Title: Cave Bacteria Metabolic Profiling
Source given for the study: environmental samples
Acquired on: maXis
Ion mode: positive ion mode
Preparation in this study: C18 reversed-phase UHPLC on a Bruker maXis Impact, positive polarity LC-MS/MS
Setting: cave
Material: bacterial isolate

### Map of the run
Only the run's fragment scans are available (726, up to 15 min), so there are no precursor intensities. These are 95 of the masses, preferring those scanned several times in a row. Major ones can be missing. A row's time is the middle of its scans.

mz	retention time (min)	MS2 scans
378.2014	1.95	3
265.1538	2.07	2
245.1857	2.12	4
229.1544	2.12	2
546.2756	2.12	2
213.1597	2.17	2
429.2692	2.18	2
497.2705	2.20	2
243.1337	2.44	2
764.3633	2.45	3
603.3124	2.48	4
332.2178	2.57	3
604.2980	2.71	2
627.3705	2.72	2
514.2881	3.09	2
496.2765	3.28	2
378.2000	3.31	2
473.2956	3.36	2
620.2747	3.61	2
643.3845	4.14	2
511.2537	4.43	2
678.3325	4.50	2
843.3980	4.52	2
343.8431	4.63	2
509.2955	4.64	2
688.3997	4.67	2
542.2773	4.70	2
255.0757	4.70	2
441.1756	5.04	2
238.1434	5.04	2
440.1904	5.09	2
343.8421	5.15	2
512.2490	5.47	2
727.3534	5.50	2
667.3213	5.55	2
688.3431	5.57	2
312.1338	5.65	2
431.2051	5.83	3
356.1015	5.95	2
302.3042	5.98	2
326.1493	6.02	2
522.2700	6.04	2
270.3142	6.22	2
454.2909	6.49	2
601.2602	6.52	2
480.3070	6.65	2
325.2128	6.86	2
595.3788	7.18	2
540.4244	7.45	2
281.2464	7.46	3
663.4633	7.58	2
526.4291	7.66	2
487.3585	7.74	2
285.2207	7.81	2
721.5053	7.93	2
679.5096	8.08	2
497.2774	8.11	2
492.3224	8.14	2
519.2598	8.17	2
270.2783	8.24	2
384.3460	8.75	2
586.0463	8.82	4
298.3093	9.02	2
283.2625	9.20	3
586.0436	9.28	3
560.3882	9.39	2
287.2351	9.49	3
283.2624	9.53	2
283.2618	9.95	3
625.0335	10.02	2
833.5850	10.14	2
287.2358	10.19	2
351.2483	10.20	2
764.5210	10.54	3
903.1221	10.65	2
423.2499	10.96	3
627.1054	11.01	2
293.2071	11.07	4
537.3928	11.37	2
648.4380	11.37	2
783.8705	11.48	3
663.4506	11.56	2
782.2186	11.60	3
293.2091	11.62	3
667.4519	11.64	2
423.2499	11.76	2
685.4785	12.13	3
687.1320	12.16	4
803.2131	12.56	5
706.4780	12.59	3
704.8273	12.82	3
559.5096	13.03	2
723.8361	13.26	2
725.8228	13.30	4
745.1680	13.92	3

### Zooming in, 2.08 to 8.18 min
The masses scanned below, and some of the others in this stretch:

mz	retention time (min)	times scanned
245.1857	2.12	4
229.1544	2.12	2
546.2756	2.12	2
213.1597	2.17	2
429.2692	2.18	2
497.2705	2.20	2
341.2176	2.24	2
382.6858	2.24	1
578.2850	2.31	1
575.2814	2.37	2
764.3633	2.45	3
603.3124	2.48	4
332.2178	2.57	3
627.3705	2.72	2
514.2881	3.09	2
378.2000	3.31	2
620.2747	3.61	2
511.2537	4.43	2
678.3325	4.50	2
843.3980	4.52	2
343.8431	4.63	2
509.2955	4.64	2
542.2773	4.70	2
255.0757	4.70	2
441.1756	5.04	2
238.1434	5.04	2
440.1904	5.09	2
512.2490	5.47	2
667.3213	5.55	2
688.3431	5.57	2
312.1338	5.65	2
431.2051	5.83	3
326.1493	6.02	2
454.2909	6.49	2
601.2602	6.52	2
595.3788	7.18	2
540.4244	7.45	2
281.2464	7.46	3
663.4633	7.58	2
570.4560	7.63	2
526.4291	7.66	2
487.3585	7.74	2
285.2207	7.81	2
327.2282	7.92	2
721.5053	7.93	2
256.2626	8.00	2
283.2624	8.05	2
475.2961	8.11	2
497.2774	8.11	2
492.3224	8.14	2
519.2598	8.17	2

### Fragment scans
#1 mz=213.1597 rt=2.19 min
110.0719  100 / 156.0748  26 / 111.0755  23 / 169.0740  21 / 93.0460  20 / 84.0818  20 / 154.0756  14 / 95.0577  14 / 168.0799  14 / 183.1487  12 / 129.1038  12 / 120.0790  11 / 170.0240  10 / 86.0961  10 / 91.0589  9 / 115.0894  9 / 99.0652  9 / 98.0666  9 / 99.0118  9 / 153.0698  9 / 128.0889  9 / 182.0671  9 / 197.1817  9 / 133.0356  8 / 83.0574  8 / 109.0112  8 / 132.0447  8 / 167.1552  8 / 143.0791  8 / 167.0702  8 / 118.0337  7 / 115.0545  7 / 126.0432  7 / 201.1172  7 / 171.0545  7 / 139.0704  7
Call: Tentative composition C11H21N2O2+. Confidence 0.60. Class: Carboxylic acids and derivatives.
Fragment ions: 183.1487 C10H19N2O+ (CH2O lost) | 167.1552 C10H19N2+ (CH2O2 lost) | 129.1038 C6H13N2O+ (C5H8O lost) | 120.0790 C8H10N+ | 115.0545 C9H7+ | 93.0460 C5H5N2+ | 86.0961 C5H12N+ (C6H9NO2 lost) | 84.0818 C5H10N+ (C6H11NO2 lost)

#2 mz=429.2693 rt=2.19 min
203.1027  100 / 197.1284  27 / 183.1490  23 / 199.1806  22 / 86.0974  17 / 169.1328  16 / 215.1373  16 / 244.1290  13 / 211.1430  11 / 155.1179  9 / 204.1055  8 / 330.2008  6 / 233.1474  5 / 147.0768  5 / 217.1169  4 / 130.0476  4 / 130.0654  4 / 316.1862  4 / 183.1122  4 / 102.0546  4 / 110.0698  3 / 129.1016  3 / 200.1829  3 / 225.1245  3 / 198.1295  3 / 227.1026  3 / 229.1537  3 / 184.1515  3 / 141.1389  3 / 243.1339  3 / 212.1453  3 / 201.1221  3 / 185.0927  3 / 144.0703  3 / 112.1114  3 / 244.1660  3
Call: C20H37N4O6+; most likely C20H36N4O6 as [M+H]+. No structure assigned. Confidence 0.74. Class: Polypeptides.
Fragment ions: 330.2008 C15H28N3O5+ (C5H9NO lost) | 244.1290 C10H18N3O4+ (C10H19NO2 lost) | 233.1474 C10H21N2O4+ (C10H16N2O2 lost) | 217.1169 C9H17N2O4+ | 215.1373 C10H19N2O3+ | 211.1430 C11H19N2O2+ | 203.1027 C8H15N2O4+ | 199.1806 C11H23N2O+ | 197.1284 C10H17N2O2+ | 183.1490 C10H19N2O+ | 169.1328 C9H17N2O+ | 155.1179 C8H15N2O+ | 147.0768 C5H11N2O3+ | 130.0654 C9H8N+ | 86.0974 C5H12N+

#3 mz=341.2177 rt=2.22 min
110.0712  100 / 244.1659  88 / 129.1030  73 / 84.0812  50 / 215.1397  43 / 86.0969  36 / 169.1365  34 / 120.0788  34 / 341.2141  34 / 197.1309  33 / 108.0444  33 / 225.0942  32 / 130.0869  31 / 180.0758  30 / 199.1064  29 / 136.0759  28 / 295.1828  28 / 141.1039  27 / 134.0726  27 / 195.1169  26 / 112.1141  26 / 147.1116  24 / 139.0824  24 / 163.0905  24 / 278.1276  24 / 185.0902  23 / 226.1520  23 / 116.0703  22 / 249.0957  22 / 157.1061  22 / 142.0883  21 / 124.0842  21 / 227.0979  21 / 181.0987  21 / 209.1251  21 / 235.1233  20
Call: C16H29N4O4+; most likely C16H28N4O4 as [M+H]+. No structure assigned. A better scan would help confirm this. Confidence 0.72.
Fragment ions: 244.1659 C11H22N3O3+ (C5H7NO lost) | 215.1397 C10H19N2O3+ (C6H10N2O lost) | 209.1251 C6H17N4O4+ (C10H12 lost) | 199.1064 C9H15N2O3+ (C7H14N2O lost) | 185.0902 C8H13N2O3+ (C8H16N2O lost) | 181.0987 C9H13N2O2+ (C7H16N2O2 lost) | 180.0758 C8H10N3O2+ (C8H19NO2 lost) | 147.1116 C6H15N2O2+ (C10H14N2O2 lost) | 141.1039 C7H13N2O+ | 136.0759 C8H10NO+ | 130.0869 C6H12NO2+ | 129.1030 C6H13N2O+ | 116.0703 C5H10NO2+ | 112.1141 C7H14N+ | 110.0712 C5H8N3+ | 108.0444 C6H6NO+ | 86.0969 C5H12N+ | 84.0812 C5H10N+

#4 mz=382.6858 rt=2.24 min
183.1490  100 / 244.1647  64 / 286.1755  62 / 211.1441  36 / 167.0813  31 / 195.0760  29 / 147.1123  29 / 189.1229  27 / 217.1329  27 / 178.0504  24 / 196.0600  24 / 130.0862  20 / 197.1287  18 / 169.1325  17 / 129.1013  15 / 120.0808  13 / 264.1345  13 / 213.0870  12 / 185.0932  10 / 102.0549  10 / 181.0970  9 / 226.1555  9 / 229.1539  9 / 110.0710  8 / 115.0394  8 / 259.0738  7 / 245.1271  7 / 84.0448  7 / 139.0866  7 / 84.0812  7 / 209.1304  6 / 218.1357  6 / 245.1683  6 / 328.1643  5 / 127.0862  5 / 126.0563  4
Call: Fragments with one fitting formula: 102.0549 C4H8NO2+, 84.0812 C5H10N+. No confident formula. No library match.

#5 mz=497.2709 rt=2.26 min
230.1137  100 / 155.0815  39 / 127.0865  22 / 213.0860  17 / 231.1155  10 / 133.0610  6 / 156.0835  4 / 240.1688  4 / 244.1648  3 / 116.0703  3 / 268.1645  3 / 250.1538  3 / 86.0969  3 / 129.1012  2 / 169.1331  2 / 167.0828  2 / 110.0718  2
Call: [M+H]+ of C22H36N6O7; a weak lead is CCC(C)C(NC(=O)C1CCCN1C(=O)CN)C(=O)N1CCCC1C(=O)NC(CC(N)=O)C(=O)O or something close to it. Confidence 0.52. Class: Polypeptides.
Fragment ions: 230.1137 C9H16N3O4+ | 155.0815 C7H11N2O2+ | 133.0610 C4H9N2O3+ | 127.0865 C6H11N2O+

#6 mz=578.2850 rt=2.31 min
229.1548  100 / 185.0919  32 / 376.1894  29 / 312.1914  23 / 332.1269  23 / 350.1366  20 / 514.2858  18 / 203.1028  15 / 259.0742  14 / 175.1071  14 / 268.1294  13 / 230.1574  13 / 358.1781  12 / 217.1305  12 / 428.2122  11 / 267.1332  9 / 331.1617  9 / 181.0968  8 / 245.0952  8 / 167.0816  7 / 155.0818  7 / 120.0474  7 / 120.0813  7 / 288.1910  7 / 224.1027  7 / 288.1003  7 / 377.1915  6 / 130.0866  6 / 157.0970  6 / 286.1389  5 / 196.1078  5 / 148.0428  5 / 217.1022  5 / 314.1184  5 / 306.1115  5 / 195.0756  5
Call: C24H44N5O9S+; most likely C24H43N5O9S as [M+H]+. No structure assigned. Confidence 0.87.
Fragment ions: 288.1910 C13H26N3O4+ | 268.1294 C12H18N3O4+ | 229.1548 C11H21N2O3+ | 224.1027 C10H14N3O3+ | 217.1305 C8H17N4O3+ | 203.1028 C8H15N2O4+ | 196.1078 C9H14N3O2+ | 195.0756 C9H11N2O3+ | 185.0919 C8H13N2O3+ | 181.0968 C9H13N2O2+ | 175.1071 C7H15N2O3+ | 167.0816 C8H11N2O2+ | 157.0970 C7H13N2O2+ | 155.0818 C7H11N2O2+ | 148.0428 C5H10NO2S+ | 130.0866 C6H12NO2+ | 120.0813 C8H10N+ | 120.0474 C4H10NOS+

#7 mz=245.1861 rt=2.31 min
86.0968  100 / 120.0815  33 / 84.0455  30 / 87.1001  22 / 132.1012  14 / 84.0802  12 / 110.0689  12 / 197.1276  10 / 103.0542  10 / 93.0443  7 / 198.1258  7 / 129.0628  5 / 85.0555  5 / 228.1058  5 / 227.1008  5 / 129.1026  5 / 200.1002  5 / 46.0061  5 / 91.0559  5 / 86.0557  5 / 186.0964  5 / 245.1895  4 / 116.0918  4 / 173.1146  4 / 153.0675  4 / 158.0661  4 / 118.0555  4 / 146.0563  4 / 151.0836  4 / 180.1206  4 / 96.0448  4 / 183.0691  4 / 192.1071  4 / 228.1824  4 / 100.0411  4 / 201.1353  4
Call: C12H25N2O3+; most likely C12H24N2O3 as [M+H]+. No structure assigned. Confidence 0.79. Class: Carboxylic acids and derivatives.
Fragment ions: 197.1276 C10H17N2O2+ | 132.1012 C6H14NO2+ (C6H11NO lost) | 129.1026 C6H13N2O+ (C6H12O2 lost) | 120.0815 C8H10N+ | 103.0542 C8H7+ | 100.0411 C4H6NO2+ (C8H19NO lost) | 96.0448 C5H6NO+ | 93.0443 C5H5N2+ | 91.0559 C7H7+ | 86.0968 C5H12N+ (C7H13NO3 lost) | 84.0802 C5H10N+ (C7H15NO3 lost) | 84.0455 C4H6NO+ (C8H19NO2 lost)

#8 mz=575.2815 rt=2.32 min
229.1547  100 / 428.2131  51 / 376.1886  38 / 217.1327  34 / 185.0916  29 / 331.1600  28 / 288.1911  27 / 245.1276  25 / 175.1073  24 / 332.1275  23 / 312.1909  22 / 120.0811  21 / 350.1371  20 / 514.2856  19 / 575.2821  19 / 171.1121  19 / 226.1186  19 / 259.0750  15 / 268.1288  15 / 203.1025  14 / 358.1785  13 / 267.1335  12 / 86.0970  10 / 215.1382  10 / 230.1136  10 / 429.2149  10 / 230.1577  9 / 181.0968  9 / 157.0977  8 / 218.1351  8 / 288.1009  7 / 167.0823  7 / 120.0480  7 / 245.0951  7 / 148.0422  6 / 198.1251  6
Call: [M+H]+ of C27H38N6O8; a weak lead is NC(=O)CCC(NC(=O)C1CCCN1C(=O)C1CCCN1C(=O)C(N)Cc1ccccc1)C(=O)NC(CO)C(=O)O or something close to it. Confidence 0.56. Class: Polypeptides.
Fragment ions: 575.2821 precursor | 332.1275 C16H18N3O5+ | 288.1911 C13H26N3O4+ | 268.1288 C12H18N3O4+ | 245.1276 C14H17N2O2+ | 230.1136 C9H16N3O4+ | 229.1547 C11H21N2O3+ | 226.1186 C10H16N3O3+ | 217.1327 C13H17N2O+ | 215.1382 C10H19N2O3+ | 198.1251 C9H16N3O2+ | 185.0916 C8H13N2O3+ | 181.0968 C9H13N2O2+ | 175.1073 C7H15N2O3+ | 171.1121 C8H15N2O2+ | 167.0823 C8H11N2O2+ | 157.0977 C7H13N2O2+ | 120.0811 C8H10N+ | 86.0970 C5H12N+

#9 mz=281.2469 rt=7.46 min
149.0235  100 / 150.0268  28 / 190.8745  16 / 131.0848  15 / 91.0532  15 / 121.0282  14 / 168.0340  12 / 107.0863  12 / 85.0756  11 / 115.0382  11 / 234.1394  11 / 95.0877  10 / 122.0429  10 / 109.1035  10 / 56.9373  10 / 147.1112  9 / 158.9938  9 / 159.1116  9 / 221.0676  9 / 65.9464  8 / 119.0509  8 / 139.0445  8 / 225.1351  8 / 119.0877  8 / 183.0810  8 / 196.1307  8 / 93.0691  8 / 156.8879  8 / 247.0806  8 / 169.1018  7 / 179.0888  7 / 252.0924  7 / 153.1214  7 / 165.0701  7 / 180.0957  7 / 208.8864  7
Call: Tentative composition C18H33O2+. A better scan would help confirm this. Much of the strong signal is not assigned to this ion.

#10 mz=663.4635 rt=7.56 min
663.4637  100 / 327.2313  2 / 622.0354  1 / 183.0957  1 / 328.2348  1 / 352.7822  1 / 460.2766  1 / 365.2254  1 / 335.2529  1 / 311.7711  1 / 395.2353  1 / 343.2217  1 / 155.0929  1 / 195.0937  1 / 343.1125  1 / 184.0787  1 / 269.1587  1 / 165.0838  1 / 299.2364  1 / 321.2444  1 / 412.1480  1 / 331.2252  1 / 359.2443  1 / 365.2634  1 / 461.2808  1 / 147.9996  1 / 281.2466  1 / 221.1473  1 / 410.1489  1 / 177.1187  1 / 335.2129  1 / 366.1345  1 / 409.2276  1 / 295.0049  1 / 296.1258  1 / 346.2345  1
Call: Tentative composition C33H68NaO11+. Another ion of the same compound would help confirm this.

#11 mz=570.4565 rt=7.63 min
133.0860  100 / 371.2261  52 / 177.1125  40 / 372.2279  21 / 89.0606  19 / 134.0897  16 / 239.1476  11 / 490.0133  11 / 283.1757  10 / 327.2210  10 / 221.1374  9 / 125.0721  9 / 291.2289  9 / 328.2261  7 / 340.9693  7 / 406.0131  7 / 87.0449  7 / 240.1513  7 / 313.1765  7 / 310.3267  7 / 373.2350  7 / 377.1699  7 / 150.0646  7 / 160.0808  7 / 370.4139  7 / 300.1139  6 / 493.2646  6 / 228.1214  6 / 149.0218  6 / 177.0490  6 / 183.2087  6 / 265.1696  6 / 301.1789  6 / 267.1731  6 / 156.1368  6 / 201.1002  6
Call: Tentative composition C29H64NO9+. Confidence 0.58.
Structure candidates for C29H60O9 [M+NH4]+, most likely first: CCCCCCCCCCCCCOCCOCCOCCOCCOCCOCCOCCOCCO, p=0.20 | CC(C)CCCCCCCCCCOCCOCCOCCOCCOCCOCCOCCOCCO, p=0.09 | something else, p=0.71
Fragment ions: 371.2261 C16H35O9+ (C13H29N lost) | 291.2289 C19H31O2+ | 283.1757 C12H27O7+ | 267.1731 C19H23O+ | 239.1476 C10H23O6+ | 228.1214 C11H18NO4+ | 221.1374 C10H21O5+ | 183.2087 C13H27+ | 177.1125 C8H17O4+ | 156.1368 C9H18NO+ | 149.0218 C8H5O3+ | 133.0860 C6H13O3+ | 89.0606 C4H9O2+ | 87.0449 C4H7O2+

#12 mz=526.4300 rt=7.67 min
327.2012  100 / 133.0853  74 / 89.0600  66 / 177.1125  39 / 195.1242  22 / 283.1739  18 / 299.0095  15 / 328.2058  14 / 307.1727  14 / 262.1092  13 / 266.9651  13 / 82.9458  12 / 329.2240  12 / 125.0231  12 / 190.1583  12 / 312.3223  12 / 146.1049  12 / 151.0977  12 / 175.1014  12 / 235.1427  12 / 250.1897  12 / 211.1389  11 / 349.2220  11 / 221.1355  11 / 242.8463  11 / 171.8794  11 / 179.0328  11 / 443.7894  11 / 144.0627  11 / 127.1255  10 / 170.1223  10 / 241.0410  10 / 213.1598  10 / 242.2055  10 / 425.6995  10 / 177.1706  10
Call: C27H60NO8+; most likely C27H56O8 as [M+NH4]+. No structure assigned. Confidence 0.82. Class: Organooxygen compounds. A better scan would help confirm this.
Structure candidates for C27H56O8 [M+NH4]+, most likely first: CCCCCCCCCCCCCOCCOCCOCCOCCOCCOCCOCCO, p=0.15 | CCCCCCCCCCCC(C)OCCOCCOCCOCCOCCOCCOCCO (in silico), p=0.05 | something else, p=0.80
Fragment ions: 327.2012 C14H31O8+ (C13H29N lost) | 283.1739 C12H27O7+ | 195.1242 C8H19O5+ | 190.1583 C13H20N+ | 151.0977 C6H15O4+ | 125.0231 C6H5O3+

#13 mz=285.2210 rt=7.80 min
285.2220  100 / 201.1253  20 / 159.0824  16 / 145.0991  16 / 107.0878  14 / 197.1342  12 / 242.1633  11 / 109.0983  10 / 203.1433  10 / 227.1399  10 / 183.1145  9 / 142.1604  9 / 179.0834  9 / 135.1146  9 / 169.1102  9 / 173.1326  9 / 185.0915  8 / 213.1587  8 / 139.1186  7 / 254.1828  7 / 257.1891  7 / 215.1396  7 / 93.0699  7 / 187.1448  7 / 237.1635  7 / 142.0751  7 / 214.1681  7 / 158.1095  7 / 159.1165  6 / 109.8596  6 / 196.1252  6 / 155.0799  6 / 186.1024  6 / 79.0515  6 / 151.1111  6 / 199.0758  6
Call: Tentative composition C20H29O+.

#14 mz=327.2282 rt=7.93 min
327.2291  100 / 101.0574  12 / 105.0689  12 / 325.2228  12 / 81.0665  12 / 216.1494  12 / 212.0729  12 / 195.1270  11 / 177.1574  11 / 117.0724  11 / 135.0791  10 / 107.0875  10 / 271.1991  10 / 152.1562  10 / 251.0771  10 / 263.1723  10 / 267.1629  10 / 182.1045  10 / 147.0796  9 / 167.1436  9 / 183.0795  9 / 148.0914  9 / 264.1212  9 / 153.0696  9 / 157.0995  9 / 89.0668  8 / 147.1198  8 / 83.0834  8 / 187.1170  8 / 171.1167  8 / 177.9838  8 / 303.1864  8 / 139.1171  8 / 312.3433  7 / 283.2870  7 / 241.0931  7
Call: Composition C20H32NaO2+; not identified further. Another ion of the same compound would help confirm this.

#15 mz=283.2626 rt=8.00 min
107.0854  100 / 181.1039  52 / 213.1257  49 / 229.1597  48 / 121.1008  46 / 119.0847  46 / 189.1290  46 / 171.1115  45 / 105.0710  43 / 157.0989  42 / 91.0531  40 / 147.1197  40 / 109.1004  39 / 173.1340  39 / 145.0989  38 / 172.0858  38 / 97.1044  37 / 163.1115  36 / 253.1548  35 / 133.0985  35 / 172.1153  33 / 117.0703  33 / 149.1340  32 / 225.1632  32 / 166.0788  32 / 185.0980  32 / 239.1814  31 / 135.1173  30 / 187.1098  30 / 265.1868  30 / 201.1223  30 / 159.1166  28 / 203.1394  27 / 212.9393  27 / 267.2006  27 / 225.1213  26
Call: Tentative composition C18H35O2+. Much of the strong signal is not assigned to this ion.

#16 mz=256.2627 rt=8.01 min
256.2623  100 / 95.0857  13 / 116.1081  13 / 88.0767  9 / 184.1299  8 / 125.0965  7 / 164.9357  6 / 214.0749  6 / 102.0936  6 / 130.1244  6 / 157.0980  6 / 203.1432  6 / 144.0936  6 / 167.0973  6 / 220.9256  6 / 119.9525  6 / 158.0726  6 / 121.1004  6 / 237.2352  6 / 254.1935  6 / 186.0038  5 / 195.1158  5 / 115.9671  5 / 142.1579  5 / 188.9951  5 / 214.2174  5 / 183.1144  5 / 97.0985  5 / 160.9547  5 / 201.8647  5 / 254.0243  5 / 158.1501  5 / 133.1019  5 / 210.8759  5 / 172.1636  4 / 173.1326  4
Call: Tentative composition C16H34NO+.

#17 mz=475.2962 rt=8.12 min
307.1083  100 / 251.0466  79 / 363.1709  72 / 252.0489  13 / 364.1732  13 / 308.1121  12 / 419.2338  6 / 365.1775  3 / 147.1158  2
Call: Tentatively bis(2,4-ditert-butylphenyl) hydrogen phosphate, CC(C)(C)c1ccc(OP(=O)(O)Oc2ccc(C(C)(C)C)cc2C(C)(C)C)c(C(C)(C)C)c1 (C28H43O4P, [M+H]+). Confidence 0.57. Class: Organic phosphoric acids and derivatives.
Structure candidates for C28H43O4P [M+H]+, most likely first: bis(2,4-ditert-butylphenyl) hydrogen phosphate, CC(C)(C)c1ccc(OP(=O)(O)Oc2ccc(C(C)(C)C)cc2C(C)(C)C)c(C(C)(C)C)c1, p=0.57 | something else, p=0.43
Fragment ions: 419.2338 C24H36O4P+ (C4H8 lost) | 363.1709 C20H28O4P+ (C8H16 lost) | 307.1083 C16H20O4P+ (C12H24 lost)

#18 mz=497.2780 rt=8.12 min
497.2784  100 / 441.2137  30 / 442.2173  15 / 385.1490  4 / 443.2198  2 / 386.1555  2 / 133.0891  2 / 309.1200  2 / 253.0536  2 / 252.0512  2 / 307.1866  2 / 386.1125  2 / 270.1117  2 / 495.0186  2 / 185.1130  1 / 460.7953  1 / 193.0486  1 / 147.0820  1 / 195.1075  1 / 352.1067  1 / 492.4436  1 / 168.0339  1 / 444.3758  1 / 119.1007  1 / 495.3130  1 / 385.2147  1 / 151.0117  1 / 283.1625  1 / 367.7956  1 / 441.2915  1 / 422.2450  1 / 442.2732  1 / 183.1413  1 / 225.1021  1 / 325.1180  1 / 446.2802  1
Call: Elutes with scan 17, and together they fit one molecule, C28H43O4P, as [M+H]+ there and [M+Na]+ here. Tentatively bis(2,4-ditert-butylphenyl) hydrogen phosphate, CC(C)(C)c1ccc(OP(=O)(O)Oc2ccc(C(C)(C)C)cc2C(C)(C)C)c(C(C)(C)C)c1 (C28H43O4P, [M+Na]+). Confidence 0.54. Class: Organic phosphoric acids and derivatives. Another ion of the same compound would help confirm this.
Fragment ions: 497.2784 precursor | 441.2137 C24H35NaO4P+ (C4H8 lost) | 309.1200 C14H23NaO4P+ (C14H20 lost) | 151.0117 C2H9NaO4P+ | 147.0820 C10H11O+

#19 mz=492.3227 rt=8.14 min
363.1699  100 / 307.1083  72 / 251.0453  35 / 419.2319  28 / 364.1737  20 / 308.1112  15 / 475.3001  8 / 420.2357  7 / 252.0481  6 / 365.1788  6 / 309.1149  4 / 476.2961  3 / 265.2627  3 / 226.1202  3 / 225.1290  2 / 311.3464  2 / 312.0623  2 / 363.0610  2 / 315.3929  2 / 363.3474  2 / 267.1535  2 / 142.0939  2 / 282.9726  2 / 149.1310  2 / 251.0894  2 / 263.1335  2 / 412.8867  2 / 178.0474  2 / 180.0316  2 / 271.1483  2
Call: Appears at about the same time as scan 17, and the two masses fit one molecule, C28H43O4P, as [M+H]+ there and [M+NH4]+ here. Tentatively bis(2,4-ditert-butylphenyl) hydrogen phosphate, CC(C)(C)c1ccc(OP(=O)(O)Oc2ccc(C(C)(C)C)cc2C(C)(C)C)c(C(C)(C)C)c1 (C28H43O4P, [M+NH4]+). Confidence 0.62. Class: Organic phosphoric acids and derivatives.
Structure candidates for C28H43O4P [M+NH4]+, most likely first: bis(2,4-ditert-butylphenyl) hydrogen phosphate, CC(C)(C)c1ccc(OP(=O)(O)Oc2ccc(C(C)(C)C)cc2C(C)(C)C)c(C(C)(C)C)c1, p=0.62 | bis(2,6-ditert-butylphenyl) hydrogen phosphate, CC(C)(C)c1cccc(C(C)(C)C)c1OP(=O)(O)Oc1c(C(C)(C)C)cccc1C(C)(C)C, p=0.04 | bis(3,5-ditert-butylphenyl) hydrogen phosphate, CC(C)(C)c1cc(OP(=O)(O)Oc2cc(C(C)(C)C)cc(C(C)(C)C)c2)cc(C(C)(C)C)c1, p=0.03 | something else, p=0.31
Fragment ions: 475.3001 C28H44O4P+ (NH3 lost) | 419.2319 C24H36O4P+ (C4H11N lost) | 363.1699 C20H28O4P+ (C8H19N lost) | 307.1083 C16H20O4P+ (C12H27N lost) | 251.0453 C12H12O4P+

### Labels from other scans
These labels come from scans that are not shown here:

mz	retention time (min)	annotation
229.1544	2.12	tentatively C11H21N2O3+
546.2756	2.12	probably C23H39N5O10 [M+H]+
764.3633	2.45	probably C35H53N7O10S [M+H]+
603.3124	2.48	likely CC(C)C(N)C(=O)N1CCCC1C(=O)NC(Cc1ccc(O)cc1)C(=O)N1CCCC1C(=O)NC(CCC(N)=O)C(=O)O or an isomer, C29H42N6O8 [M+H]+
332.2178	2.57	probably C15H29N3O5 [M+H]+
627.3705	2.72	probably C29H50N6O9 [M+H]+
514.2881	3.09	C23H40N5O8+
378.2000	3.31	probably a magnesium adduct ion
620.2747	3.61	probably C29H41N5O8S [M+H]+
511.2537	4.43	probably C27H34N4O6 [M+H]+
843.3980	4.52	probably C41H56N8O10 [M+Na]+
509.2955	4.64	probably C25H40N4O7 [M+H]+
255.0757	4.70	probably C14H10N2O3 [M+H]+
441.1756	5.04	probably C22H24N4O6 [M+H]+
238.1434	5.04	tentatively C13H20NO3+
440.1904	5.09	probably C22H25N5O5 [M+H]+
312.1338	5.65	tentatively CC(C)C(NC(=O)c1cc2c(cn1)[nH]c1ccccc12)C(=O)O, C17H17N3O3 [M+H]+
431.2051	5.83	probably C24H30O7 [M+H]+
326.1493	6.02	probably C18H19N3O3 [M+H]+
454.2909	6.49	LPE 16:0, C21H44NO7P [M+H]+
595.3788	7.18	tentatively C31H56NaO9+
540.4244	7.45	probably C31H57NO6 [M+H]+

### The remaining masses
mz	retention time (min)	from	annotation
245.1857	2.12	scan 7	probably C12H24N2O3 [M+H]+
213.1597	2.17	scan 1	tentatively C11H21N2O2+
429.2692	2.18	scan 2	probably C20H36N4O6 [M+H]+
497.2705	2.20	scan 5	tentatively CCC(C)C(NC(=O)C1CCCN1C(=O)CN)C(=O)N1CCCC1C(=O)NC(CC(N)=O)C(=O)O or an isomer, C22H36N6O7 [M+H]+
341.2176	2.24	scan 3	probably C16H28N4O4 [M+H]+
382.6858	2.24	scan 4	no label
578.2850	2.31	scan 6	probably C24H43N5O9S [M+H]+
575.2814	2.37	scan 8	tentatively NC(=O)CCC(NC(=O)C1CCCN1C(=O)C1CCCN1C(=O)C(N)Cc1ccccc1)C(=O)NC(CO)C(=O)O or an isomer, C27H38N6O8 [M+H]+
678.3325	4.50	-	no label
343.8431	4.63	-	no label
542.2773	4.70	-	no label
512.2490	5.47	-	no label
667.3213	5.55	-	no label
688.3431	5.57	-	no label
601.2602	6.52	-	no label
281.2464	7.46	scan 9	tentatively C18H33O2+ (the spectrum may be mixed)
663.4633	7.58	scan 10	tentatively C33H68NaO11+
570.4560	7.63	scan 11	tentatively C29H64NO9+
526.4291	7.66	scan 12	probably C27H56O8 [M+NH4]+
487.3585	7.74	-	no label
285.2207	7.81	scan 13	tentatively C20H29O+
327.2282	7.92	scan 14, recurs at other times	probably C20H32NaO2+ (perhaps background, or a peak's tail)
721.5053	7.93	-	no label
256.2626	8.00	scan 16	tentatively C16H34NO+
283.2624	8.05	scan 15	tentatively C18H35O2+ (the spectrum may be mixed)
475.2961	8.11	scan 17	tentatively bis(2,4-ditert-butylphenyl) hydrogen phosphate, C28H43O4P [M+H]+, usually a lab contaminant
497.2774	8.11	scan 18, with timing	probably [M+Na]+ of the molecule that gives 475.2961 (C28H43O4P), usually a lab contaminant
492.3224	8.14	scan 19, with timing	probably [M+NH4]+ of the molecule that gives 475.2961 (C28H43O4P), usually a lab contaminant
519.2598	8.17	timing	probably [M+2Na-H]+ of the molecule that gives 475.2961 (C28H43O4P), usually a lab contaminant

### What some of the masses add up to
- At 8.11 min, 4 masses probably come from one molecule, tentatively bis(2,4-ditert-butylphenyl) hydrogen phosphate (C28H43O4P), usually a lab contaminant: 475.2961 [M+H]+, 497.2774 [M+Na]+, 492.3224 [M+NH4]+ and 519.2598 [M+2Na-H]+.